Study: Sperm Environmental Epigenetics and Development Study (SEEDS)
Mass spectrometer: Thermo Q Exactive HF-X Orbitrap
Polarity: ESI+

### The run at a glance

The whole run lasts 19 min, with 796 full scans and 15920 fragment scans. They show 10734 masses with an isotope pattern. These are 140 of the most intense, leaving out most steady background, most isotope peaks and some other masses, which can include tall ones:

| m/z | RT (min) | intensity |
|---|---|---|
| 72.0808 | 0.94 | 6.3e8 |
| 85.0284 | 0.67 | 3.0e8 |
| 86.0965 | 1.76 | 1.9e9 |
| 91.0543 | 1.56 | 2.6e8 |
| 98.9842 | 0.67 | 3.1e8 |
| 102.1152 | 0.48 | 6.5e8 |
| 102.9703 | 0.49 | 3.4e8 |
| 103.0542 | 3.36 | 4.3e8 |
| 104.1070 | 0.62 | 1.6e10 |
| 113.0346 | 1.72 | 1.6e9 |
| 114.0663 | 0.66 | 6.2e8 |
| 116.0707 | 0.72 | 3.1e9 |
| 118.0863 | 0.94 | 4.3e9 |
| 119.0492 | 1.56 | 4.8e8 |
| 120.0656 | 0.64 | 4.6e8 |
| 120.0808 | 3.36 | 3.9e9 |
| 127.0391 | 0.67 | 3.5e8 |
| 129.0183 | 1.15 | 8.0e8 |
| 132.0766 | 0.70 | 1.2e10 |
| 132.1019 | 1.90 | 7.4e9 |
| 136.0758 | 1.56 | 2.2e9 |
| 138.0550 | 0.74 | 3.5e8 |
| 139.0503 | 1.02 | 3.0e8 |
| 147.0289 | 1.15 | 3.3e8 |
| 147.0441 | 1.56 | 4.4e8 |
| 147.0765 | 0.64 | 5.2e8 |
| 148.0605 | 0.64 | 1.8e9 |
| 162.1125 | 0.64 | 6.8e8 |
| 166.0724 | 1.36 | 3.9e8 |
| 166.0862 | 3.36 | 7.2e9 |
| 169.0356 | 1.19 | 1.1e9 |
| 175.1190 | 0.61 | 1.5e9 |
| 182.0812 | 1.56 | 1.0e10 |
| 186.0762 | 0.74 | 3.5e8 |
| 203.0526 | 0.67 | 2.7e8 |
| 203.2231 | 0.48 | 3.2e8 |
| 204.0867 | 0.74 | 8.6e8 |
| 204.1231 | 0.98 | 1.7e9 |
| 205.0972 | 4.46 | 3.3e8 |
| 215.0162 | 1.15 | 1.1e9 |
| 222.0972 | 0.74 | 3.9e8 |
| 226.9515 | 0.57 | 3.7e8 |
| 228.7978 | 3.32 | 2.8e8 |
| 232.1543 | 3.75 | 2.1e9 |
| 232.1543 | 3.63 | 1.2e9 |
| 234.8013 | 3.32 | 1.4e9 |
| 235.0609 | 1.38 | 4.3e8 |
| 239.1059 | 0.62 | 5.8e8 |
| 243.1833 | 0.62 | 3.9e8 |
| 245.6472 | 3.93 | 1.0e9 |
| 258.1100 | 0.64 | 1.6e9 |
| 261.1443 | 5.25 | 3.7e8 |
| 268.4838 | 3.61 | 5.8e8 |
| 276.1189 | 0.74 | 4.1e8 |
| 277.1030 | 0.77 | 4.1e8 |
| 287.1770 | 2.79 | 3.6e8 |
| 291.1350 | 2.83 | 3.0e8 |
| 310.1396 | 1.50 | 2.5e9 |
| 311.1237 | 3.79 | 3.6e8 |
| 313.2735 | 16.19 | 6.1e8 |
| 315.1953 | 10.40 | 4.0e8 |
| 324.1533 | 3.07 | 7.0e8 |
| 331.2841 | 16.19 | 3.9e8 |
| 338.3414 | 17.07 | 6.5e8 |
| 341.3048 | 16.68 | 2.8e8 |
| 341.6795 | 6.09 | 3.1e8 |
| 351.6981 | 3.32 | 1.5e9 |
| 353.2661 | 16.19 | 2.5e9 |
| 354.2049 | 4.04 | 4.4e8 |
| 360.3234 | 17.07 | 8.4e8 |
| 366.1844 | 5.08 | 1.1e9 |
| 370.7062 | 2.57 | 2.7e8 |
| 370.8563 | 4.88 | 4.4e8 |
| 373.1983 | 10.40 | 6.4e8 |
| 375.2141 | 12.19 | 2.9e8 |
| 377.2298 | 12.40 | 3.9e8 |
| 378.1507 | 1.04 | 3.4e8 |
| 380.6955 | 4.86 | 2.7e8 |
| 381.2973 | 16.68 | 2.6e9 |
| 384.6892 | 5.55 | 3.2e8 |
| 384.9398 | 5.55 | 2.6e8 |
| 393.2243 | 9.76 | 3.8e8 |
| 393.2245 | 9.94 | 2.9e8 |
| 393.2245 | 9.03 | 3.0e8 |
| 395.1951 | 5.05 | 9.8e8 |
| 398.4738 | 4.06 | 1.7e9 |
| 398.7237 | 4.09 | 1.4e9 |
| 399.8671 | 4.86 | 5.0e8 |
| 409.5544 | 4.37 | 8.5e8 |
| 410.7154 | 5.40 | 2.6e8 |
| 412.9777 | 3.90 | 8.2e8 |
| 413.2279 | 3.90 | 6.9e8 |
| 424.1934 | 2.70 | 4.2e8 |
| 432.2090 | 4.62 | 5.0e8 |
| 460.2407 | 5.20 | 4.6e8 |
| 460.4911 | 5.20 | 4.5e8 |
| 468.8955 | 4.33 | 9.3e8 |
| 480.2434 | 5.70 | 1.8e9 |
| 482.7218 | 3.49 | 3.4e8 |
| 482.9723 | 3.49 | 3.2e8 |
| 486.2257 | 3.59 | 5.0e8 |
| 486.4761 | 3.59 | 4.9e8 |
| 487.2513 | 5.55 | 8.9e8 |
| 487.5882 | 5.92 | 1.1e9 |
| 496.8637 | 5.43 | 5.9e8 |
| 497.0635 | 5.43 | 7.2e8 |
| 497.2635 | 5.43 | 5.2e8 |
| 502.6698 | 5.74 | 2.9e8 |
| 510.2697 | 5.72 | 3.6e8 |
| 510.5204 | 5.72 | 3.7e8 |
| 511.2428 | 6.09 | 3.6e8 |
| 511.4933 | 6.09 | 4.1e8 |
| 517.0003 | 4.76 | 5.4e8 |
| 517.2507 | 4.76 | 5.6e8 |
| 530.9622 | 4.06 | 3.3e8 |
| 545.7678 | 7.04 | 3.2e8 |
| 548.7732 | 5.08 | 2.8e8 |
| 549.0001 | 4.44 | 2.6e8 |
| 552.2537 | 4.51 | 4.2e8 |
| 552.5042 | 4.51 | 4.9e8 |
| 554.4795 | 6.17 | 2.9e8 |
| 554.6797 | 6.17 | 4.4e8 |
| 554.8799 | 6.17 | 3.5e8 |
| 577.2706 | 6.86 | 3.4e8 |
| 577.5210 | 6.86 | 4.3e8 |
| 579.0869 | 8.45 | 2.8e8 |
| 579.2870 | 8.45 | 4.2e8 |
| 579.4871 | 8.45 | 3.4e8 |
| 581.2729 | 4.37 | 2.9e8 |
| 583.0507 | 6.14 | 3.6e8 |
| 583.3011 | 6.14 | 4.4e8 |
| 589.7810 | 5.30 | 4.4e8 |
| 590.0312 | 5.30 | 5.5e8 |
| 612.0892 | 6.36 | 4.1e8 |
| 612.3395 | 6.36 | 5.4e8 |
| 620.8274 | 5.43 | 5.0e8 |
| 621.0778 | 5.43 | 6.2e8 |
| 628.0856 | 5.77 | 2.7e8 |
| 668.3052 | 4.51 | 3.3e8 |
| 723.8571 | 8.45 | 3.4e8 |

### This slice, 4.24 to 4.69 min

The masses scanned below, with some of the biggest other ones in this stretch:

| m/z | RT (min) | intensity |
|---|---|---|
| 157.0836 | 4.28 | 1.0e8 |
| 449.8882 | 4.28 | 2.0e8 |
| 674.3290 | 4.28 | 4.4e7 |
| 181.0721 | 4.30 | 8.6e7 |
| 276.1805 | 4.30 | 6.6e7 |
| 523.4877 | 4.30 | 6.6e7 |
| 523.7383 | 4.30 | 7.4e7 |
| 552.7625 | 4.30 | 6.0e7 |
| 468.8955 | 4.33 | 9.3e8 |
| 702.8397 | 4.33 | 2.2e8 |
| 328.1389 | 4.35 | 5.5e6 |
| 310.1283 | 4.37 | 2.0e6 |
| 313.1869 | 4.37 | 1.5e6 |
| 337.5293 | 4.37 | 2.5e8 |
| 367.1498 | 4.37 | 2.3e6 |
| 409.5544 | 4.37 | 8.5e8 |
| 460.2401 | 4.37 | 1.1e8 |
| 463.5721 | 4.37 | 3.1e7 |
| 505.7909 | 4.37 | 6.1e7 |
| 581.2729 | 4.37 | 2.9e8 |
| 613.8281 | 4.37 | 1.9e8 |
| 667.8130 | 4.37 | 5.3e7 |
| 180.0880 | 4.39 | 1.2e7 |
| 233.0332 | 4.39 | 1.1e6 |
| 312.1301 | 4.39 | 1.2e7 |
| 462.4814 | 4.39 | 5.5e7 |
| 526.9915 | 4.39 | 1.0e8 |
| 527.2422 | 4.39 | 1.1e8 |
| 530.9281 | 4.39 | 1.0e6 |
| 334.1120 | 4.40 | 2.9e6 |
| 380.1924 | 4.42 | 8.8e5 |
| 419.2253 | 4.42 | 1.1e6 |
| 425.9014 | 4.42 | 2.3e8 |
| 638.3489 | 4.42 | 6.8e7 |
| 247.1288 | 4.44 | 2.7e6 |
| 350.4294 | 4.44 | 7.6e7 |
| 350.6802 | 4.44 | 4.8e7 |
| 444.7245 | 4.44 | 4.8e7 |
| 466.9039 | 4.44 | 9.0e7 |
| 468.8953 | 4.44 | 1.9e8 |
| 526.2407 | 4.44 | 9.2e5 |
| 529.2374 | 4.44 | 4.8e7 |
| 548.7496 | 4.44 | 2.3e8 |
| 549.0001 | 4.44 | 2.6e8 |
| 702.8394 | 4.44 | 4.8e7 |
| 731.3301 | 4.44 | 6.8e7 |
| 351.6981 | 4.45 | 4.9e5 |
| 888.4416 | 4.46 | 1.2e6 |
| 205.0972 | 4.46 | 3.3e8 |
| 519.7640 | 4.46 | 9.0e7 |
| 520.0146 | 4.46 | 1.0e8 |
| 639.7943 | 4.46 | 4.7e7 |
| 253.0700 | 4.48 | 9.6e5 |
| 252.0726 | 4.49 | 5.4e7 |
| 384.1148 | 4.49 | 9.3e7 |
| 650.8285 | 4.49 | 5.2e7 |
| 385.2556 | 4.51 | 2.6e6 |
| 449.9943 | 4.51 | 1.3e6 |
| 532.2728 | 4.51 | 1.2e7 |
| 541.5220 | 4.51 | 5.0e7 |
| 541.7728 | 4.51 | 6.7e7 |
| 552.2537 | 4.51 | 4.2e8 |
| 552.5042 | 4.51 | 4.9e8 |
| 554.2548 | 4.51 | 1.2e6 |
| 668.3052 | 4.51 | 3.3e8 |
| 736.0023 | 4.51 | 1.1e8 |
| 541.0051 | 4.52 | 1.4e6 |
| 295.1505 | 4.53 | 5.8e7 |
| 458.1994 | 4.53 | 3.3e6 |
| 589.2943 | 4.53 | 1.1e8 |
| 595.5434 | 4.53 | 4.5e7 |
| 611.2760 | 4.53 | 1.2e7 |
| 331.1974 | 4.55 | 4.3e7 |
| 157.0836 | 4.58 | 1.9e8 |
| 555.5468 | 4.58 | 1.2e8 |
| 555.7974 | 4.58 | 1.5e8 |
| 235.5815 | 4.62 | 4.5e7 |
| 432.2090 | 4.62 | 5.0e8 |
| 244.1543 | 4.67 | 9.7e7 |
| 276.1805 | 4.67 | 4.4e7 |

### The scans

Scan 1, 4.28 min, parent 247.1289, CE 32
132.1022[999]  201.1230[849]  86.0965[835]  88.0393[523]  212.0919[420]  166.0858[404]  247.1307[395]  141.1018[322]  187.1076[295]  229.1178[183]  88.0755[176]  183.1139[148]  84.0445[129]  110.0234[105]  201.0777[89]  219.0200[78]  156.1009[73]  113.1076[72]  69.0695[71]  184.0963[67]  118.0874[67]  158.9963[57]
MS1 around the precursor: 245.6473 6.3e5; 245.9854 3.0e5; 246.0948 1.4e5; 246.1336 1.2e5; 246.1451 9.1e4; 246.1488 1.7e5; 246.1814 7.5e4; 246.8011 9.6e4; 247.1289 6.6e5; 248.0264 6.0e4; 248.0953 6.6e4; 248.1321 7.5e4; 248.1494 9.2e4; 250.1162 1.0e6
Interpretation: C10H18N2O5, [M+H]+: aspartylleucine or an isomer (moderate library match). CC(C)CC(NC(=O)C(N)CC(=O)O)C(=O)O.
Annotated peaks:
- 247.1307 C10H19N2O5+ (precursor)
- 229.1178 C10H17N2O4+ (H2O lost)
- 212.0919 C10H14NO4+ (H2O + NH3 lost)
- 201.1230 C9H17N2O3+ (CH2O2 lost)
- 187.1076 C8H15N2O3+ (C2H4O2 lost)
- 184.0963 C9H14NO3+ (CH5NO2 lost)
- 183.1139 C9H15N2O2+ (CH2O2 + H2O lost)
- 166.0858 C9H12NO2+
- 141.1018 C7H13N2O+
- 132.1022 C6H14NO2+
- 113.1076 C6H13N2+
- 110.0234 C5H4NO2+
- 88.0393 C3H6NO2+
- 86.0965 C5H12N+
- 84.0445 C4H6NO+
- 69.0695 C5H9+

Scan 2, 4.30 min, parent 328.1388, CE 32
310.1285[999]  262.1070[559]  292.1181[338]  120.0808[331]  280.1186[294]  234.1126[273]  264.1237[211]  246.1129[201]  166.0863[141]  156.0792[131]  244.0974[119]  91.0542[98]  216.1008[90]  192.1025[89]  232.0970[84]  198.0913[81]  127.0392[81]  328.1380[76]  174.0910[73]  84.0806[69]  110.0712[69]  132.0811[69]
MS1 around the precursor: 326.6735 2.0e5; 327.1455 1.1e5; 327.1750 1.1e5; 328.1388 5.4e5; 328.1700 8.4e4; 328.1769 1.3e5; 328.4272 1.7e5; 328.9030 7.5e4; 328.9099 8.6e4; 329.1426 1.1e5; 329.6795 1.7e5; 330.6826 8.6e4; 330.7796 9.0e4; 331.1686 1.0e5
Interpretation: C15H21NO7, [M+H]+: O=CC(NC(Cc1ccccc1)C(=O)O)C(O)C(O)C(O)CO or an isomer (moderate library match).
Annotated peaks:
- 328.1380 C15H22NO7+ (precursor)
- 310.1285 C15H20NO6+ (H2O lost)
- 292.1181 C15H18NO5+ (2 H2O lost)
- 264.1237 C14H18NO4+ (CH2O2 + H2O lost)
- 246.1129 C14H16NO3+
- 244.0974 C14H14NO3+
- 232.0970 C13H14NO3+
- 198.0913 C13H12NO+
- 192.1025 C11H14NO2+
- 174.0910 C11H12NO+
- 166.0863 C9H12NO2+
- 132.0811 C9H10N+
- 127.0392 C6H7O3+
- 120.0808 C8H10N+
- 91.0542 C7H7+

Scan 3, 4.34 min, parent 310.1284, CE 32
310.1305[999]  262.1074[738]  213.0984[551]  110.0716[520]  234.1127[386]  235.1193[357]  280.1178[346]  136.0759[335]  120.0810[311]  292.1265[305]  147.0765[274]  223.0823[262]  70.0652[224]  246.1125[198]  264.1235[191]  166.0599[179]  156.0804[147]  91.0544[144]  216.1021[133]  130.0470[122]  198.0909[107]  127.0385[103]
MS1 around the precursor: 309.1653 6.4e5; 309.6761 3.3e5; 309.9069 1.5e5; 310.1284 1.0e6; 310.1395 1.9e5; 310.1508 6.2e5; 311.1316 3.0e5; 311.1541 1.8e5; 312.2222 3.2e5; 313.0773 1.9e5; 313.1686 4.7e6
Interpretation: Comes out with scan 2, and together they fit one molecule, C15H21NO7, as [M+H]+ there and [M+H-H2O]+ here. That would make the ion C15H20NO6+.
Annotated peaks:
- 310.1305 C15H20NO6+ (precursor)
- 280.1178 C14H18NO5+ (CH2O lost)
- 264.1235 C14H18NO4+ (CH2O2 lost)
- 262.1074 C14H16NO4+ (CH4O2 lost)
- 246.1125 C14H16NO3+ (CH2O2 + H2O lost)
- 234.1127 C13H16NO3+ (C2H4O3 lost)
- 216.1021 C13H14NO2+ (C2H6O4 lost)
- 198.0909 C13H12NO+
- 156.0804 C11H10N+
- 136.0759 C8H10NO+
- 127.0385 C6H7O3+
- 120.0810 C8H10N+
- 91.0544 C7H7+
- 70.0652 C4H8N+

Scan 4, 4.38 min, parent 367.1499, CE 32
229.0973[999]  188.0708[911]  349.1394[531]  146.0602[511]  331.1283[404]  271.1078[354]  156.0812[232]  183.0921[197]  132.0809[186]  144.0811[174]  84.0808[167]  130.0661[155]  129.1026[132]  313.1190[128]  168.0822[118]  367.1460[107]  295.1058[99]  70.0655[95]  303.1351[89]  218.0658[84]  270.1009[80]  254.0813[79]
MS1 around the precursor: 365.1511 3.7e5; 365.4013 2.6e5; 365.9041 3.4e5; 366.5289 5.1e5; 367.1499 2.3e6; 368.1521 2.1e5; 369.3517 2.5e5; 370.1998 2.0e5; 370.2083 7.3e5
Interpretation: Tentatively 1-beta-D-Glucopyranosyl-L-tryptophan, NC(Cc1cn(C2OC(CO)C(O)C(O)C2O)c2ccccc12)C(=O)O (C17H22N2O7, [M+H]+). (p = 0.65). Likely class: Nucleoside and nucleotide analogues.
Annotated peaks:
- 367.1460 C17H23N2O7+ (precursor)
- 349.1394 C17H21N2O6+ (H2O lost)
- 331.1283 C17H19N2O5+ (2 H2O lost)
- 313.1190 C17H17N2O4+ (3 H2O lost)
- 303.1351 C16H19N2O4+ (CH2O2 + H2O lost)
- 271.1078 C15H15N2O3+
- 254.0813 C15H12NO3+
- 229.0973 C13H13N2O2+
- 218.0658 C8H12NO6+
- 188.0708 C11H10NO2+
- 183.0921 C12H11N2+
- 156.0812 C11H10N+
- 146.0602 C9H8NO+
- 144.0811 C10H10N+
- 132.0809 C9H10N+
- 130.0661 C9H8N+
- 129.1026 C6H13N2O+
- 84.0808 C5H10N+
- 70.0655 C4H8N+
Possible structures for C17H22N2O7 [M+H]+ (probability):
- 1-beta-D-Glucopyranosyl-L-tryptophan, NC(Cc1cn(C2OC(CO)C(O)C(O)C2O)c2ccccc12)C(=O)O, p=0.65
- Tryptophan 2-C-mannoside, NC(Cc1c(C2OC(CO)C(O)C(O)C2O)[nH]c2ccccc12)C(=O)O, p=0.09
- something else, p=0.26

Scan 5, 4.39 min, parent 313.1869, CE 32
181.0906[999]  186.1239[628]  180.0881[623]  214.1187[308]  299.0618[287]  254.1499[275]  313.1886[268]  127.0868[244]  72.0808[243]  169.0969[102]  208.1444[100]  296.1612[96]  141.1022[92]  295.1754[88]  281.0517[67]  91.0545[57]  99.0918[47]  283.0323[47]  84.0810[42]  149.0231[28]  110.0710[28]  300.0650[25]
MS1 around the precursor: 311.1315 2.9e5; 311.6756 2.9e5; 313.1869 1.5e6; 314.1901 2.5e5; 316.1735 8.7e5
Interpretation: Ion formula C14H25N4O4+; adduct and structure open.

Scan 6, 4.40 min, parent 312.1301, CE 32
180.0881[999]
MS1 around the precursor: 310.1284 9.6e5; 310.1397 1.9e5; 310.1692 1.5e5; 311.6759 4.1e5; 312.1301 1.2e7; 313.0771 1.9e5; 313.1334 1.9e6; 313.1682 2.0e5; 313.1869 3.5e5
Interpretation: Likely formula C12H17N5O5 ([M+H]+, ion C12H18N5O5+). A better scan would help confirm this. (p = 0.77).
Annotated peaks:
- 180.0881 C7H10N5O+
Possible structures for C12H17N5O5 [M+H]+ (probability):
- N2,N2-Dimethylguanosine, CN(C)c1nc2c(ncn2C2OC(CO)C(O)C2O)c(=O)[nH]1, p=0.19
- CCNc1nc2c(=O)[nH]cnc2n1C1OC(CO)C(O)C1O, p=0.03
- something else, p=0.78

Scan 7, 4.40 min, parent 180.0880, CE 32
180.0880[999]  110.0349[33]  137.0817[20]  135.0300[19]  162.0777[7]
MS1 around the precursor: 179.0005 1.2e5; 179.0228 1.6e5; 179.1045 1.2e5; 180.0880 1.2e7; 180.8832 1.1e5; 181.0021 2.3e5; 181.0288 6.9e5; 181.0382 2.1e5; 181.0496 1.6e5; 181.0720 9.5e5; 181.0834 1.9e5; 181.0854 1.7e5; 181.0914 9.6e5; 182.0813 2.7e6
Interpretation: Appears at about the same time as scan 6, which has this ion among its fragments, so it may be a piece formed before the scan. From this scan alone: Tentatively CN(C)c1nc2nc[nH]c2c(=O)[nH]1 (C7H9N5O, [M+H]+). (p = 0.62).
Annotated peaks:
- 180.0880 C7H10N5O+ (precursor)
- 162.0777 C7H8N5+ (H2O lost)
- 137.0817 C6H9N4+ (HNCO lost)
- 135.0300 C5H3N4O+ (C2H7N lost)
- 110.0349 C4H4N3O+ (C3H6N2 lost)
Possible structures for C7H9N5O [M+H]+ (probability):
- CN(C)c1nc2nc[nH]c2c(=O)[nH]1, p=0.62
- 6-(dimethylamino)-3,7-dihydropurin-2-one, CN(C)c1nc(=O)[nH]c2nc[nH]c12, p=0.04
- something else, p=0.34

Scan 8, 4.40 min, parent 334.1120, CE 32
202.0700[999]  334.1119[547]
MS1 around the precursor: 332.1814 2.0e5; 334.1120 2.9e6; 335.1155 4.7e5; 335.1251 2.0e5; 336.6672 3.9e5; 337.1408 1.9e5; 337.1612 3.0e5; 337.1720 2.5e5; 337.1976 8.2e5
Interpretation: Best ion formula, uncertain: C12H17N5NaO5+. A better scan would help confirm this. (p = 0.75).
Annotated peaks:
- 334.1119 C12H17N5NaO5+ (precursor)
- 202.0700 C7H9N5NaO+
Possible structures for C12H17N5O5 [M+Na]+ (probability):
- N2,N2-Dimethylguanosine, CN(C)c1nc2c(ncn2C2OC(CO)C(O)C2O)c(=O)[nH]1, p=0.25
- CCNc1nc2c(ncn2C2OC(CO)C(O)C2O)c(=O)[nH]1, p=0.03
- something else, p=0.72

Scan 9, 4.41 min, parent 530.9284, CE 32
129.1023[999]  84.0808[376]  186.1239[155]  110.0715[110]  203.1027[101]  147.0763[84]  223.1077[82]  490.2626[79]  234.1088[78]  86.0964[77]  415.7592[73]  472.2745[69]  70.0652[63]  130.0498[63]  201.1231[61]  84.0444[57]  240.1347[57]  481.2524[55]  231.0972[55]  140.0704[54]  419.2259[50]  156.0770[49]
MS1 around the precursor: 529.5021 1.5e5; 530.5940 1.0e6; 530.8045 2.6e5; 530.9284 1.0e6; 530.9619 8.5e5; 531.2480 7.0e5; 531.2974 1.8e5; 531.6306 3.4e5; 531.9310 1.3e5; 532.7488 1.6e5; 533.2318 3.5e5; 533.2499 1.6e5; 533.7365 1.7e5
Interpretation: By mass alone: 147.0763 C5H11N2O3+, 140.0704 C7H10NO2+, 130.0498 C5H8NO3+, 129.1023 C6H13N2O+, 110.0715 C5H8N3+, 86.0964 C5H12N+, 84.0808 C5H10N+, 84.0444 C4H6NO+, 70.0652 C4H8N+. Often a marker: 84.0808 (lysine or pipecolate immonium); isomers are possible. The spectrum may be mixed.

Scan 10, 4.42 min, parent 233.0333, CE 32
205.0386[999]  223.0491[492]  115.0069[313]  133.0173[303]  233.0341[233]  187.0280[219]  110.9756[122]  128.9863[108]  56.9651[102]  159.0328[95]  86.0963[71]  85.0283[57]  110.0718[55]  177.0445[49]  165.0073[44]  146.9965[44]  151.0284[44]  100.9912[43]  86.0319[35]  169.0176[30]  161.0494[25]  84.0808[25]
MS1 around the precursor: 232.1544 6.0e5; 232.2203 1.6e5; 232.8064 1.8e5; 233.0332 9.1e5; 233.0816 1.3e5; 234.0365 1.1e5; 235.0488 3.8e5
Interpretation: Probably not a sample metabolite as such: calcium adduct ion, CaC7H13O6+. (p = 0.72)

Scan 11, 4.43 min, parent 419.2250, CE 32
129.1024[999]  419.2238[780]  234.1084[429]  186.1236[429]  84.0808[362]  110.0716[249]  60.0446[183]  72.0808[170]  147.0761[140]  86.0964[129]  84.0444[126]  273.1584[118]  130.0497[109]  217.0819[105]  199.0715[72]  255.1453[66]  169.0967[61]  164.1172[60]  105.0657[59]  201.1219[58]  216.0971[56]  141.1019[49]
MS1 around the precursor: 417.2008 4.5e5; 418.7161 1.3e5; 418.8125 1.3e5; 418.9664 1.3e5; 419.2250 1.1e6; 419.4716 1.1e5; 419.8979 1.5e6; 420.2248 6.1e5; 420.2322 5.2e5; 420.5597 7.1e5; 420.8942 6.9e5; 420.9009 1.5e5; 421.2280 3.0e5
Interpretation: By mass alone: 147.0761 C5H11N2O3+, 130.0497 C5H8NO3+, 129.1024 C6H13N2O+, 110.0716 C5H8N3+, 105.0657 C3H9N2O2+, 86.0964 C5H12N+, 84.0808 C5H10N+, 84.0444 C4H6NO+, 72.0808 C4H10N+, 60.0446 C2H6NO+. Often a marker: 110.0716 (histidine immonium), 84.0808 (lysine or pipecolate immonium); isomers are possible. The spectrum may be mixed.

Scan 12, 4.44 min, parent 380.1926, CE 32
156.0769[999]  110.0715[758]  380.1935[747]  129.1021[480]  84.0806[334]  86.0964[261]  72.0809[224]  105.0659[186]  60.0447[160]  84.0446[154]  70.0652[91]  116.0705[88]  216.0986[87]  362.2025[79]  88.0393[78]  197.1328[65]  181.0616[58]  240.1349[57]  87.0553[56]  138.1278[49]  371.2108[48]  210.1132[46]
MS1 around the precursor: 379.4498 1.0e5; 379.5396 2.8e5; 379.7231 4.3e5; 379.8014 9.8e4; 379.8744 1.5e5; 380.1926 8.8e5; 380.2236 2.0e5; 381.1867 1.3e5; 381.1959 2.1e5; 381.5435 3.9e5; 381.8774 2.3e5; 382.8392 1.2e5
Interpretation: Best ion formula, uncertain: C17H26N5O5+. (p = 0.74) The spectrum may be mixed.
Annotated peaks:
- 380.1935 C17H26N5O5+ (precursor)
- 240.1349 C11H18N3O3+
- 216.0986 C8H14N3O4+
- 210.1132 C11H16NO3+
- 181.0616 C8H9N2O3+
- 156.0769 C6H10N3O2+
- 138.1278 C9H16N+
- 129.1021 C6H13N2O+
- 116.0705 C5H10NO2+
- 110.0715 C5H8N3+
- 105.0659 C3H9N2O2+
- 88.0393 C3H6NO2+
- 87.0553 C3H7N2O+
- 86.0964 C5H12N+
- 84.0806 C5H10N+
- 84.0446 C4H6NO+
- 72.0809 C4H10N+
- 70.0652 C4H8N+
- 60.0447 C2H6NO+

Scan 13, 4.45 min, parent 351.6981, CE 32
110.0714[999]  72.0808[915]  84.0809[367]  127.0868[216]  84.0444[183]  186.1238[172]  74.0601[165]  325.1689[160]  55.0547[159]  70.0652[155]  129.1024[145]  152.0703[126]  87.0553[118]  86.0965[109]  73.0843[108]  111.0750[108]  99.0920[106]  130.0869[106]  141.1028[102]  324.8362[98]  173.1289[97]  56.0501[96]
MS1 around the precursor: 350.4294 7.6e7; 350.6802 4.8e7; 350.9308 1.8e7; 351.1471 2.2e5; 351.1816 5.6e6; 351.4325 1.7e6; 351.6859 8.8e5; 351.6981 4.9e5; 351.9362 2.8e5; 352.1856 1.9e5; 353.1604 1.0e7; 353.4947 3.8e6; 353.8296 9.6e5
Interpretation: By mass alone: 141.1028 C7H13N2O+, 130.0869 C6H12NO2+, 129.1024 C6H13N2O+, 127.0868 C6H11N2O+, 110.0714 C5H8N3+, 99.0920 C5H11N2+, 87.0553 C3H7N2O+, 86.0965 C5H12N+, 84.0809 C5H10N+, 84.0444 C4H6NO+, 74.0601 C3H8NO+, 72.0808 C4H10N+, 70.0652 C4H8N+, 56.0501 C3H6N+, 55.0547 C4H7+. Often a marker: 110.0714 (histidine immonium), 84.0809 (lysine or pipecolate immonium), 84.0444 (glutamate or glutamine fragment); isomers are possible. The spectrum may be mixed.

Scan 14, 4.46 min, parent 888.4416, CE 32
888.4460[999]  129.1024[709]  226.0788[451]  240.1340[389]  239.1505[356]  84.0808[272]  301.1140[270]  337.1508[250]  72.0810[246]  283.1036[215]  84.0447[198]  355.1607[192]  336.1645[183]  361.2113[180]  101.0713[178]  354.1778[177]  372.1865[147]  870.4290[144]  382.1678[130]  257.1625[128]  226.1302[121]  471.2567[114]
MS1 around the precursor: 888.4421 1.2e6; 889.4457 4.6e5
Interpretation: By mass alone: 129.1024 C6H13N2O+, 101.0713 C4H9N2O+, 84.0808 C5H10N+, 84.0447 C4H6NO+, 72.0810 C4H10N+. Often a marker: 84.0808 (lysine or pipecolate immonium), 84.0447 (glutamate or glutamine fragment); isomers are possible.

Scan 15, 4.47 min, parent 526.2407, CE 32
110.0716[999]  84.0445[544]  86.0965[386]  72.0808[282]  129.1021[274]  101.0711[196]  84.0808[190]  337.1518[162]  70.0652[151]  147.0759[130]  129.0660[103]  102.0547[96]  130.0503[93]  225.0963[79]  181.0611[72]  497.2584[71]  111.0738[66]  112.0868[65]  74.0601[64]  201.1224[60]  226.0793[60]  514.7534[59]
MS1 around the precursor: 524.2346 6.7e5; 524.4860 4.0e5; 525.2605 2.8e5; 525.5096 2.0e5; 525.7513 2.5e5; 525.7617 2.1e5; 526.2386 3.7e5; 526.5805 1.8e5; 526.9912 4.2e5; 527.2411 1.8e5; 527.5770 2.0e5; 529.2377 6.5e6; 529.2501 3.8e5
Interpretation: By mass alone: 130.0503 C5H8NO3+, 129.1021 C6H13N2O+, 129.0660 C5H9N2O2+, 112.0868 C5H10N3+, 110.0716 C5H8N3+, 102.0547 C4H8NO2+, 101.0711 C4H9N2O+, 86.0965 C5H12N+, 84.0808 C5H10N+, 84.0445 C4H6NO+, 74.0601 C3H8NO+, 72.0808 C4H10N+, 70.0652 C4H8N+. Often a marker: 110.0716 (histidine immonium), 86.0965 (leucine or isoleucine immonium), 84.0808 (lysine or pipecolate immonium); isomers are possible. Tentative formulas, best first: C25H40N3O5S2+, score 0.12; C25H32N7O6+, score 0.08. The spectrum may be mixed.

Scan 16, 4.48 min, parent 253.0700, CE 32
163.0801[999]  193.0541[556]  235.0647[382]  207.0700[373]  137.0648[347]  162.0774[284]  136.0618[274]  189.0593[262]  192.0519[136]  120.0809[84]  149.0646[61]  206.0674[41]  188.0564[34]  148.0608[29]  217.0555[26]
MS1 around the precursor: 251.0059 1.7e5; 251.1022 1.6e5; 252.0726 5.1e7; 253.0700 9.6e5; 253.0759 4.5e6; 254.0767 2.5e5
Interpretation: By mass alone: 162.0774 C7H8N5+, 136.0618 C5H6N5+. Often a marker: 136.0618 (protonated adenine); isomers are possible. The spectrum may be mixed.

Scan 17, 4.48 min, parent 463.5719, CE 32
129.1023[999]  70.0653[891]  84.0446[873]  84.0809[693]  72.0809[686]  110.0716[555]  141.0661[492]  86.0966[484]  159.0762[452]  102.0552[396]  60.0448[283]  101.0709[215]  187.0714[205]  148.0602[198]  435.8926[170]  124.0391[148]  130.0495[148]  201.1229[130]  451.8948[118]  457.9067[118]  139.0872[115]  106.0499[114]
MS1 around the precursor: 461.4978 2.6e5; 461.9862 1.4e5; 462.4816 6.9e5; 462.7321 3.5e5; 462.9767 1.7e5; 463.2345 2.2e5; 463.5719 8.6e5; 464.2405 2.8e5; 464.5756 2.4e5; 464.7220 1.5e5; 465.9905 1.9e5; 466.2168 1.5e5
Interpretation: By mass alone: 159.0762 C6H11N2O3+, 141.0661 C6H9N2O2+, 139.0872 C7H11N2O+, 130.0495 C5H8NO3+, 129.1023 C6H13N2O+, 124.0391 C6H6NO2+, 110.0716 C5H8N3+, 106.0499 C3H8NO3+, 102.0552 C4H8NO2+, 101.0709 C4H9N2O+, 86.0966 C5H12N+, 84.0809 C5H10N+, 84.0446 C4H6NO+, 72.0809 C4H10N+, 70.0653 C4H8N+, 60.0448 C2H6NO+. Often a marker: 110.0716 (histidine immonium), 86.0966 (leucine or isoleucine immonium), 84.0809 (lysine or pipecolate immonium); isomers are possible.

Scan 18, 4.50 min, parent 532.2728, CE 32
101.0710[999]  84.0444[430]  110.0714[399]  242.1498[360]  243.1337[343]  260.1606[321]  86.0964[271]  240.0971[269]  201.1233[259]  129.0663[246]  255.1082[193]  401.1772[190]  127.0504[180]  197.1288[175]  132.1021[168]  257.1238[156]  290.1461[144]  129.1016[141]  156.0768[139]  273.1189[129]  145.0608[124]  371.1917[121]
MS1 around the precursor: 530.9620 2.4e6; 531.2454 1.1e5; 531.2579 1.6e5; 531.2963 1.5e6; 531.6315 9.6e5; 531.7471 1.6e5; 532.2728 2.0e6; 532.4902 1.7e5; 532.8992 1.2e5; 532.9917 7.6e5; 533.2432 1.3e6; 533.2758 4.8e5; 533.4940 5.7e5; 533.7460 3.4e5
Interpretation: Likely formula C21H37N7O9 ([M+H]+, ion C21H38N7O9+). (p = 0.85) The spectrum may be mixed.
Annotated peaks:
- 401.1772 C15H25N6O7+
- 290.1461 C10H20N5O5+
- 260.1606 C11H22N3O4+
- 243.1337 C11H19N2O4+
- 242.1498 C11H20N3O3+
- 240.0971 C8H12N6O3+•
- 201.1233 C9H17N2O3+
- 197.1288 C10H17N2O2+
- 156.0768 C6H10N3O2+
- 145.0608 C5H9N2O3+
- 132.1021 C6H14NO2+
- 129.1016 C6H13N2O+
- 129.0663 C5H9N2O2+
- 127.0504 C5H7N2O2+
- 110.0714 C5H8N3+
- 101.0710 C4H9N2O+
- 86.0964 C5H12N+
- 84.0444 C4H6NO+

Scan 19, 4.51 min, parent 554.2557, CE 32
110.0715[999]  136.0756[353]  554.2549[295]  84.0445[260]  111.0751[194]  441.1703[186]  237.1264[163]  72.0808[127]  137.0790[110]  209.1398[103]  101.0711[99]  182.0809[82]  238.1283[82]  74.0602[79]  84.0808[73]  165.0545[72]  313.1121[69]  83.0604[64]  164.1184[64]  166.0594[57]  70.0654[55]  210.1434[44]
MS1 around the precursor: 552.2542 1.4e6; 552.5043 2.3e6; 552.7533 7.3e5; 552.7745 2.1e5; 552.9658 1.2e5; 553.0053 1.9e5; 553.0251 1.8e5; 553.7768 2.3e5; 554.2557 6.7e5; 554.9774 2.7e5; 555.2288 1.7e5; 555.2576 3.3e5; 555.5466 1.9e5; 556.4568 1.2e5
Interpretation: Likely formula C21H37N7O9 ([M+Na]+, ion C21H37N7NaO9+). This ion alone may not settle the call. (p = 0.79).
Annotated peaks:
- 554.2549 C21H37N7NaO9+ (precursor)
- 441.1703 C15H26N6NaO8+
- 313.1121 C10H18N4NaO6+
- 237.1264 C15H15N3+•
- 209.1398 C10H17N4O+
- 182.0809 C9H12NO3+
- 166.0594 C5H9N3NaO2+
- 165.0545 C9H9O3+
- 164.1184 C9H14N3+
- 136.0756 C8H10NO+
- 110.0715 C5H8N3+
- 101.0711 C4H9N2O+
- 84.0808 C5H10N+
- 84.0445 C4H6NO+
- 83.0604 C4H7N2+
- 74.0602 C3H8NO+
- 72.0808 C4H10N+
- 70.0654 C4H8N+

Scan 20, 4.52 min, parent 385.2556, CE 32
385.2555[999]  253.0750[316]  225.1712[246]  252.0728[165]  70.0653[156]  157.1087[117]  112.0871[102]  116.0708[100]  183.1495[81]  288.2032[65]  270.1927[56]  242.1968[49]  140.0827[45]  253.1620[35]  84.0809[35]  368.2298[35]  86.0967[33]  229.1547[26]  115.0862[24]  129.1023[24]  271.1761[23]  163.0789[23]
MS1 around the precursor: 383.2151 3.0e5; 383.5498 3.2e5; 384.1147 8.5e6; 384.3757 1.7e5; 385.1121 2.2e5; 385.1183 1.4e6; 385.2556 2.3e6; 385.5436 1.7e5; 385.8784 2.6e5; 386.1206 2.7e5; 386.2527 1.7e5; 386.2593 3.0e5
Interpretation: Likely formula C17H32N6O4 ([M+H]+, ion C17H33N6O4+). (p = 0.97).
Annotated peaks:
- 385.2555 C17H33N6O4+ (precursor)
- 368.2298 C17H30N5O4+ (NH3 lost)
- 288.2032 C12H26N5O3+ (C5H7NO lost)
- 271.1761 C12H23N4O3+
- 270.1927 C12H24N5O2+
- 253.1620 C7H21N6O4+
- 242.1968 C11H24N5O+
- 229.1547 C11H21N2O3+
- 225.1712 C11H21N4O+
- 183.1495 C10H19N2O+
- 157.1087 C6H13N4O+
- 140.0827 C6H10N3O+
- 129.1023 C6H13N2O+
- 116.0708 C5H10NO2+
- 115.0862 C5H11N2O+
- 112.0871 C5H10N3+
- 86.0967 C5H12N+
- 84.0809 C5H10N+
- 70.0653 C4H8N+
Possible structures for C17H32N6O4 [M+H]+ (probability):
- Arg-Ile-Pro, CCC(C)C(NC(=O)C(N)CCCN=C(N)N)C(=O)N1CCCC1C(=O)O, p=0.11
- something else, p=0.89

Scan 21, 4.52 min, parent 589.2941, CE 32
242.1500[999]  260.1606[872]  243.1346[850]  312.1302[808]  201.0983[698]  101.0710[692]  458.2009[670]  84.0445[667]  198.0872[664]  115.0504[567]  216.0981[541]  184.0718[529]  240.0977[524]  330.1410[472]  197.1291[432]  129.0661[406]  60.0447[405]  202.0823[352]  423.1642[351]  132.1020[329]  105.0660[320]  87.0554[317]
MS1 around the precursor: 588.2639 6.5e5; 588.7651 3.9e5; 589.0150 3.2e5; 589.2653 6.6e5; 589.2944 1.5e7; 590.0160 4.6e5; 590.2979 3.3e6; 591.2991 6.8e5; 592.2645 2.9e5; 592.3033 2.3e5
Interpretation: Tentative formulas, best first: C32H38FN6O4+, score 0.63; C23H41N8O10+, score 0.37. Top candidate: [M+H]+ of C32H37FN6O4. If C32H38FN6O4+: assigned ions: 330.1410 C21H17FN3+, 260.1606 C11H22N3O4+, 242.1500 C11H20N3O3+, 240.0977 C10H14N3O4+, 216.0981 C8H14N3O4+, 202.0823 C7H12N3O4+, 201.0983 C7H13N4O3+, 198.0872 C8H12N3O3+, 184.0718 C7H10N3O3+, 132.1020 C6H14NO2+, 129.0661 C5H9N2O2+, 115.0504 C4H7N2O2+, 105.0660 C3H9N2O2+, 101.0710 C4H9N2O+, 87.0554 C3H7N2O+, 84.0445 C4H6NO+, 60.0447 C2H6NO+.

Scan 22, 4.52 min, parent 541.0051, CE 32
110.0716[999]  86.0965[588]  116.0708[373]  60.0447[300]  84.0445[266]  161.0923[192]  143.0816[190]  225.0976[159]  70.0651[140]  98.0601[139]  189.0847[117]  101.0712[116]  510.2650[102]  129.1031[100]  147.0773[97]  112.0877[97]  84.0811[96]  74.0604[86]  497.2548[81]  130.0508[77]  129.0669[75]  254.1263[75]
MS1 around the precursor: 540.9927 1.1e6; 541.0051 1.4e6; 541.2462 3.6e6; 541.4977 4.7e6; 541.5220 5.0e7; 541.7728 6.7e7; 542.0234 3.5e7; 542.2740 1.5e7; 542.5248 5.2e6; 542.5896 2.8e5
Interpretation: By mass alone: 161.0923 C6H13N2O3+, 143.0816 C6H11N2O2+, 116.0708 C5H10NO2+, 110.0716 C5H8N3+, 101.0712 C4H9N2O+, 98.0601 C5H8NO+, 86.0965 C5H12N+, 84.0811 C5H10N+, 84.0445 C4H6NO+, 74.0604 C3H8NO+, 70.0651 C4H8N+, 60.0447 C2H6NO+. Often a marker: 110.0716 (histidine immonium), 86.0965 (leucine or isoleucine immonium), 84.0445 (glutamate or glutamine fragment); isomers are possible. The spectrum may be mixed.

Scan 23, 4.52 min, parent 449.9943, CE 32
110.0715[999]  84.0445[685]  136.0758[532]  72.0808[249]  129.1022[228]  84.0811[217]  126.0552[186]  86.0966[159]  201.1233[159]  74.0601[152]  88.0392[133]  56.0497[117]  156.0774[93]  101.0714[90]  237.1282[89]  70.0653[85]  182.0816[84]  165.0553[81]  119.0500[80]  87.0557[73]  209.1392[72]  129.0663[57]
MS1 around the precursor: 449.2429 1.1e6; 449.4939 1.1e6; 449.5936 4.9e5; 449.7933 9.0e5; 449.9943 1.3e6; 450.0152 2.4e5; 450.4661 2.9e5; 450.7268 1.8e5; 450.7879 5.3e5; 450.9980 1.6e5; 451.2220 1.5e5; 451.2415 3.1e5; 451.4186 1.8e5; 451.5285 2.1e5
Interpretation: Tentative formulas, best first: C9H14N3O14P2+, score 0.98. Top candidate: [M+H]+ of C9H13N3O14P2. If C9H14N3O14P2+: assigned product ions: 182.0816 C9H12NO3+, 156.0774 C6H10N3O2+, 136.0758 C8H10NO+, 129.1022 C6H13N2O+, 129.0663 C5H9N2O2+, 126.0552 C6H8NO2+, 119.0500 C8H7O+, 110.0715 C5H8N3+, 101.0714 C4H9N2O+, 88.0392 C3H6NO2+, 87.0557 C3H7N2O+, 86.0966 C5H12N+, 84.0811 C5H10N+, 84.0445 C4H6NO+, 74.0601 C3H8NO+, 72.0808 C4H10N+, 70.0653 C4H8N+, 56.0497 C3H6N+. The spectrum may be mixed.

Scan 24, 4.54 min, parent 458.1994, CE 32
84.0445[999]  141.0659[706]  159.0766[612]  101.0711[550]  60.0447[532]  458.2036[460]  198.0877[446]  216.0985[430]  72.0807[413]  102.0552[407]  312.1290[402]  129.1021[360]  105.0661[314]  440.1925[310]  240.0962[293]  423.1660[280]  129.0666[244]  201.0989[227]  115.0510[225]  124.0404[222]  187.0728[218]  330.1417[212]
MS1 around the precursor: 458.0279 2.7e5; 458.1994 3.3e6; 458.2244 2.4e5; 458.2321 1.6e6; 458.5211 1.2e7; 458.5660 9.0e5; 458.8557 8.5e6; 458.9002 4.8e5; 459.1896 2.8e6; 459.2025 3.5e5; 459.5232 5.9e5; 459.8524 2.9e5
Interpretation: Likely formula C17H27N7O8 ([M+H]+, ion C17H28N7O8+). A better scan would help confirm this. (p = 0.91) The spectrum may be mixed.
Annotated peaks:
- 458.2036 C17H28N7O8+ (precursor)
- 330.1417 C12H20N5O6+
- 201.0989 C7H13N4O3+
- 198.0877 C8H12N3O3+
- 187.0728 C8H7N6+
- 159.0766 C6H11N2O3+
- 141.0659 C6H9N2O2+
- 129.1021 C6H13N2O+
- 129.0666 C5H9N2O2+
- 124.0404 C6H6NO2+
- 115.0510 C4H7N2O2+
- 105.0661 C3H9N2O2+
- 102.0552 C4H8NO2+
- 101.0711 C4H9N2O+
- 84.0445 C4H6NO+
- 72.0807 C4H10N+
- 60.0447 C2H6NO+

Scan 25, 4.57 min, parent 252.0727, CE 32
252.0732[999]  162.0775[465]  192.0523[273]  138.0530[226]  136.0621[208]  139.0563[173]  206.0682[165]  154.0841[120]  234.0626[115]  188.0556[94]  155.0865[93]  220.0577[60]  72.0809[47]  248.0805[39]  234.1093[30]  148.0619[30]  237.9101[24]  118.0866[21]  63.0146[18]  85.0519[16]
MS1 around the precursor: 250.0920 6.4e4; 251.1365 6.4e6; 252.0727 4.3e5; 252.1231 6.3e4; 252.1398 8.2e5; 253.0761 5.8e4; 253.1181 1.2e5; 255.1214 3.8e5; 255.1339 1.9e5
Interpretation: Likely formula C9H9N5O4 ([M+H]+, ion C9H10N5O4+). (p = 0.99). Likely class: Carboxylic acids and derivatives.
Annotated peaks:
- 252.0732 C9H10N5O4+ (precursor)
- 234.0626 C9H8N5O3+ (H2O lost)
- 206.0682 C8H8N5O2+ (CH2O2 lost)
- 192.0523 C7H6N5O2+ (C2H4O2 lost)
- 162.0775 C7H8N5+ (C2H2O4 lost)
- 154.0841 C6H10N4O+•
- 148.0619 C6H6N5+
- 138.0530 C5H6N4O+•
- 136.0621 C5H6N5+
Possible structures for C9H9N5O4 [M+H]+ (probability):
- 2-(9H-purin-6-ylamino)butanedioic acid, O=C(O)CC(Nc1ncnc2[nH]cnc12)C(=O)O, p=0.44
- something else, p=0.56

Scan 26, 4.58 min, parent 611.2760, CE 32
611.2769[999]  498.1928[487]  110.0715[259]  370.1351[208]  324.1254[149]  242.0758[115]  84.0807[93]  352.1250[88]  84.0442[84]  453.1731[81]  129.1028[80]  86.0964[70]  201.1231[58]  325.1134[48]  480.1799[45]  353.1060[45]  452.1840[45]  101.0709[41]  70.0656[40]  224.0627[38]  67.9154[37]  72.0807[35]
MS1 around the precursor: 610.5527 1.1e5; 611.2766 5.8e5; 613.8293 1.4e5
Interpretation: Likely formula C23H40N8O10 ([M+Na]+, ion C23H40N8NaO10+). (p = 0.93).
Annotated peaks:
- 611.2769 C23H40N8NaO10+ (precursor)
- 498.1928 C17H29N7NaO9+
- 201.1231 C9H17N2O3+
- 129.1028 C6H13N2O+
- 110.0715 C5H8N3+
- 101.0709 C4H9N2O+
- 86.0964 C5H12N+
- 84.0807 C5H10N+
- 84.0442 C4H6NO+
- 72.0807 C4H10N+
- 70.0656 C4H8N+

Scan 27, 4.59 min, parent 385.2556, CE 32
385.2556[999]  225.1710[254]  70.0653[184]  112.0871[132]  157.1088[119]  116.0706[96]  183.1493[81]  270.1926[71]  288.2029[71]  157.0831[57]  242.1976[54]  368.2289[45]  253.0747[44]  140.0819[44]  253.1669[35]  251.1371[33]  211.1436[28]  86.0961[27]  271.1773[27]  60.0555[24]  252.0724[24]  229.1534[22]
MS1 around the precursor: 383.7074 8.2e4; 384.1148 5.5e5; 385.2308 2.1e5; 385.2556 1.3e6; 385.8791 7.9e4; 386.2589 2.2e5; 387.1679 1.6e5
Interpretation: Likely formula C17H32N6O4 ([M+H]+, ion C17H33N6O4+). (p = 0.99).
Annotated peaks:
- 385.2556 C17H33N6O4+ (precursor)
- 368.2289 C17H30N5O4+ (NH3 lost)
- 288.2029 C12H26N5O3+ (C5H7NO lost)
- 271.1773 C12H23N4O3+
- 270.1926 C12H24N5O2+
- 253.1669 C12H21N4O2+
- 251.1371 C11H17N5O2+•
- 242.1976 C11H24N5O+
- 225.1710 C11H21N4O+
- 211.1436 C11H19N2O2+
- 183.1493 C10H19N2O+
- 157.1088 C6H13N4O+
- 140.0819 C6H10N3O+
- 116.0706 C5H10NO2+
- 112.0871 C5H10N3+
- 86.0961 C5H12N+
- 70.0653 C4H8N+
Possible structures for C17H32N6O4 [M+H]+ (probability):
- Arg-Ile-Pro, CCC(C)C(NC(=O)C(N)CCCN=C(N)N)C(=O)N1CCCC1C(=O)O, p=0.11
- something else, p=0.89

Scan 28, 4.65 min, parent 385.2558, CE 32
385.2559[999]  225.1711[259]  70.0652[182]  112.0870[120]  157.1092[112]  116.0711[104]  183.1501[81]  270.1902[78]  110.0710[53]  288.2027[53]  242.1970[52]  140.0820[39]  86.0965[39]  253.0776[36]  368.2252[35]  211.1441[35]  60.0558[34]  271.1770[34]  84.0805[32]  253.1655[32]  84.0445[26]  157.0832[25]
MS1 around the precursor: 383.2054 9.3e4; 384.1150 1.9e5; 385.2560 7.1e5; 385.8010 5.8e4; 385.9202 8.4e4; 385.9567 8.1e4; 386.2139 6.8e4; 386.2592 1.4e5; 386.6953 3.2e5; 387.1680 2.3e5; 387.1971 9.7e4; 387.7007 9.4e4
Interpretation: Likely formula C17H32N6O4 ([M+H]+, ion C17H33N6O4+). (p = 0.99).
Annotated peaks:
- 385.2559 C17H33N6O4+ (precursor)
- 288.2027 C12H26N5O3+ (C5H7NO lost)
- 271.1770 C12H23N4O3+
- 253.1655 C12H21N4O2+
- 242.1970 C11H24N5O+
- 225.1711 C11H21N4O+
- 211.1441 C11H19N2O2+
- 183.1501 C10H19N2O+
- 157.1092 C6H13N4O+
- 140.0820 C6H10N3O+
- 116.0711 C5H10NO2+
- 112.0870 C5H10N3+
- 110.0710 C5H8N3+
- 86.0965 C5H12N+
- 84.0805 C5H10N+
- 84.0445 C4H6NO+
- 70.0652 C4H8N+
Possible structures for C17H32N6O4 [M+H]+ (probability):
- Arg-Ile-Pro, CCC(C)C(NC(=O)C(N)CCCN=C(N)N)C(=O)N1CCCC1C(=O)O, p=0.11
- something else, p=0.89

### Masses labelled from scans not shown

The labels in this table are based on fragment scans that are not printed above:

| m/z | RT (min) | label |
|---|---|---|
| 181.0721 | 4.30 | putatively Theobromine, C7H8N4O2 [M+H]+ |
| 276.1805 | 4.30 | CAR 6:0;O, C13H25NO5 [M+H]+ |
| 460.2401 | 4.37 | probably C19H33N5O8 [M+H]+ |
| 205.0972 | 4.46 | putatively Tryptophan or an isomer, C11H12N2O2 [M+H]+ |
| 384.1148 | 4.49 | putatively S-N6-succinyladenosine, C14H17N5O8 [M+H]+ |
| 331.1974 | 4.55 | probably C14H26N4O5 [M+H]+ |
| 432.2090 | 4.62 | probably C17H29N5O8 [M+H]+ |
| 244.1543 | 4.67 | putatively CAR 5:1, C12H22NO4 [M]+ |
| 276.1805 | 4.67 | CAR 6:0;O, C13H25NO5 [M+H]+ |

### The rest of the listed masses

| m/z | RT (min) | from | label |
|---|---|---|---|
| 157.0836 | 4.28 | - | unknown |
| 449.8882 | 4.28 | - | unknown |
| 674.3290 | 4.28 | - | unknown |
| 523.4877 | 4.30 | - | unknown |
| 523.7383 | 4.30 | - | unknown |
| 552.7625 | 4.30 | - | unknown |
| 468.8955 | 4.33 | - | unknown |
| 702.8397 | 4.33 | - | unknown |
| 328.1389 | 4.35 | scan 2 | tentatively O=CC(NC(Cc1ccccc1)C(=O)O)C(O)C(O)C(O)CO or an isomer, C15H21NO7 [M+H]+ |
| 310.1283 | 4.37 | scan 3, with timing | probably [M+H-H2O]+ of the molecule that gives 328.1389 (tentatively O=CC(NC(Cc1ccccc1)C(=O)O)C(O)C(O)C(O)CO or an isomer) |
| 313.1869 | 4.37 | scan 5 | probably C14H25N4O4+ |
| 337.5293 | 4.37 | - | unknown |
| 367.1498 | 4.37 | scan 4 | tentatively 1-beta-D-Glucopyranosyl-L-tryptophan, C17H22N2O7 [M+H]+ |
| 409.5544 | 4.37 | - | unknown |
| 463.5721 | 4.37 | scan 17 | unknown |
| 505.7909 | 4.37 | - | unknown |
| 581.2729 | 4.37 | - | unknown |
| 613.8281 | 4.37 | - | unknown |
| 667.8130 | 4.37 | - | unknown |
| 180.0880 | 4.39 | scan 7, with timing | tentatively CN(C)c1nc2nc[nH]c2c(=O)[nH]1, C7H9N5O [M+H]+, though it may just be an in-source fragment of the molecule that gives 312.1301 (C12H17N5O5) |
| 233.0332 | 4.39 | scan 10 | probably a calcium adduct ion |
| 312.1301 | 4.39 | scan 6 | probably C12H17N5O5 [M+H]+ |
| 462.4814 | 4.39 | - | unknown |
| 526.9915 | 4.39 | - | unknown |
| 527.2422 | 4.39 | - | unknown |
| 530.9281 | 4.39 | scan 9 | unknown |
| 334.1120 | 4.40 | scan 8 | tentatively C12H17N5NaO5+ |
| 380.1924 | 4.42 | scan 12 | tentatively C17H26N5O5+ (the spectrum may be mixed) |
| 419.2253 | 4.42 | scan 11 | unknown |
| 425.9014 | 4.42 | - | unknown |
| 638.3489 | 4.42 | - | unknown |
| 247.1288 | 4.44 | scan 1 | tentatively aspartylleucine or an isomer, C10H18N2O5 [M+H]+ |
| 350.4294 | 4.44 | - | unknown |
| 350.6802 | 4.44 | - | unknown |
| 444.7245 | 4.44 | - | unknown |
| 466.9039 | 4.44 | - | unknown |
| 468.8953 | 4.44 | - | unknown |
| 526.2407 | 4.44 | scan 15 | unknown |
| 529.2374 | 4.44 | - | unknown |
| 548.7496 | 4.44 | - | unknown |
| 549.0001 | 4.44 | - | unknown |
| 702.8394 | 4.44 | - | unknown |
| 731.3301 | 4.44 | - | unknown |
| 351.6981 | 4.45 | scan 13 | unknown |
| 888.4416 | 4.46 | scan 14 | unknown |
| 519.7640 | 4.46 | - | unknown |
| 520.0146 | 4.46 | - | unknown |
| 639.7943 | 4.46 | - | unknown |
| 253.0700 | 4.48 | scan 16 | unknown |
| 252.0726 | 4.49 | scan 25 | probably C9H9N5O4 [M+H]+ |
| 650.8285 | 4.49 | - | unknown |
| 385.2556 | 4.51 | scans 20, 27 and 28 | probably C17H32N6O4 [M+H]+ |
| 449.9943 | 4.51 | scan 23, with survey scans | probably an isotope peak of 449.4937 |
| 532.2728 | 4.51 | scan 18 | probably C21H37N7O9 [M+H]+ (the spectrum may be mixed) |
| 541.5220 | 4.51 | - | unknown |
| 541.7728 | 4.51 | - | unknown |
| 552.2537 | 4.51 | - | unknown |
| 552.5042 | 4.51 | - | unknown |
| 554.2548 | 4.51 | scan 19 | probably C21H37N7O9 [M+Na]+ |
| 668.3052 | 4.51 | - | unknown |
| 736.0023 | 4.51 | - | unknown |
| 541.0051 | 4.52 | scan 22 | unknown |
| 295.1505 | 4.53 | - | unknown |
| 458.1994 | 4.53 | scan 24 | probably C17H27N7O8 [M+H]+ (the spectrum may be mixed) |
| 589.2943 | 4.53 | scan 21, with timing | probably [M+H]+ of the molecule that gives 611.2760 (C23H40N8O10) |
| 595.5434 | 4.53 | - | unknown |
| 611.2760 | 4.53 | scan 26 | probably C23H40N8O10 [M+Na]+ |
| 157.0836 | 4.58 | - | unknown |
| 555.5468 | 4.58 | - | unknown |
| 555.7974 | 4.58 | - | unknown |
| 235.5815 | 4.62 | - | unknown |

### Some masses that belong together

- At 4.35 min, 2 masses probably come from one molecule, tentatively O=CC(NC(Cc1ccccc1)C(=O)O)C(O)C(O)C(O)CO or an isomer (C15H21NO7): 328.1389 [M+H]+ and 310.1283 [M+H-H2O]+.
- At 4.53 min, 2 masses probably come from one molecule, C23H40N8O10: 611.2760 [M+Na]+ and 589.2943 [M+H]+.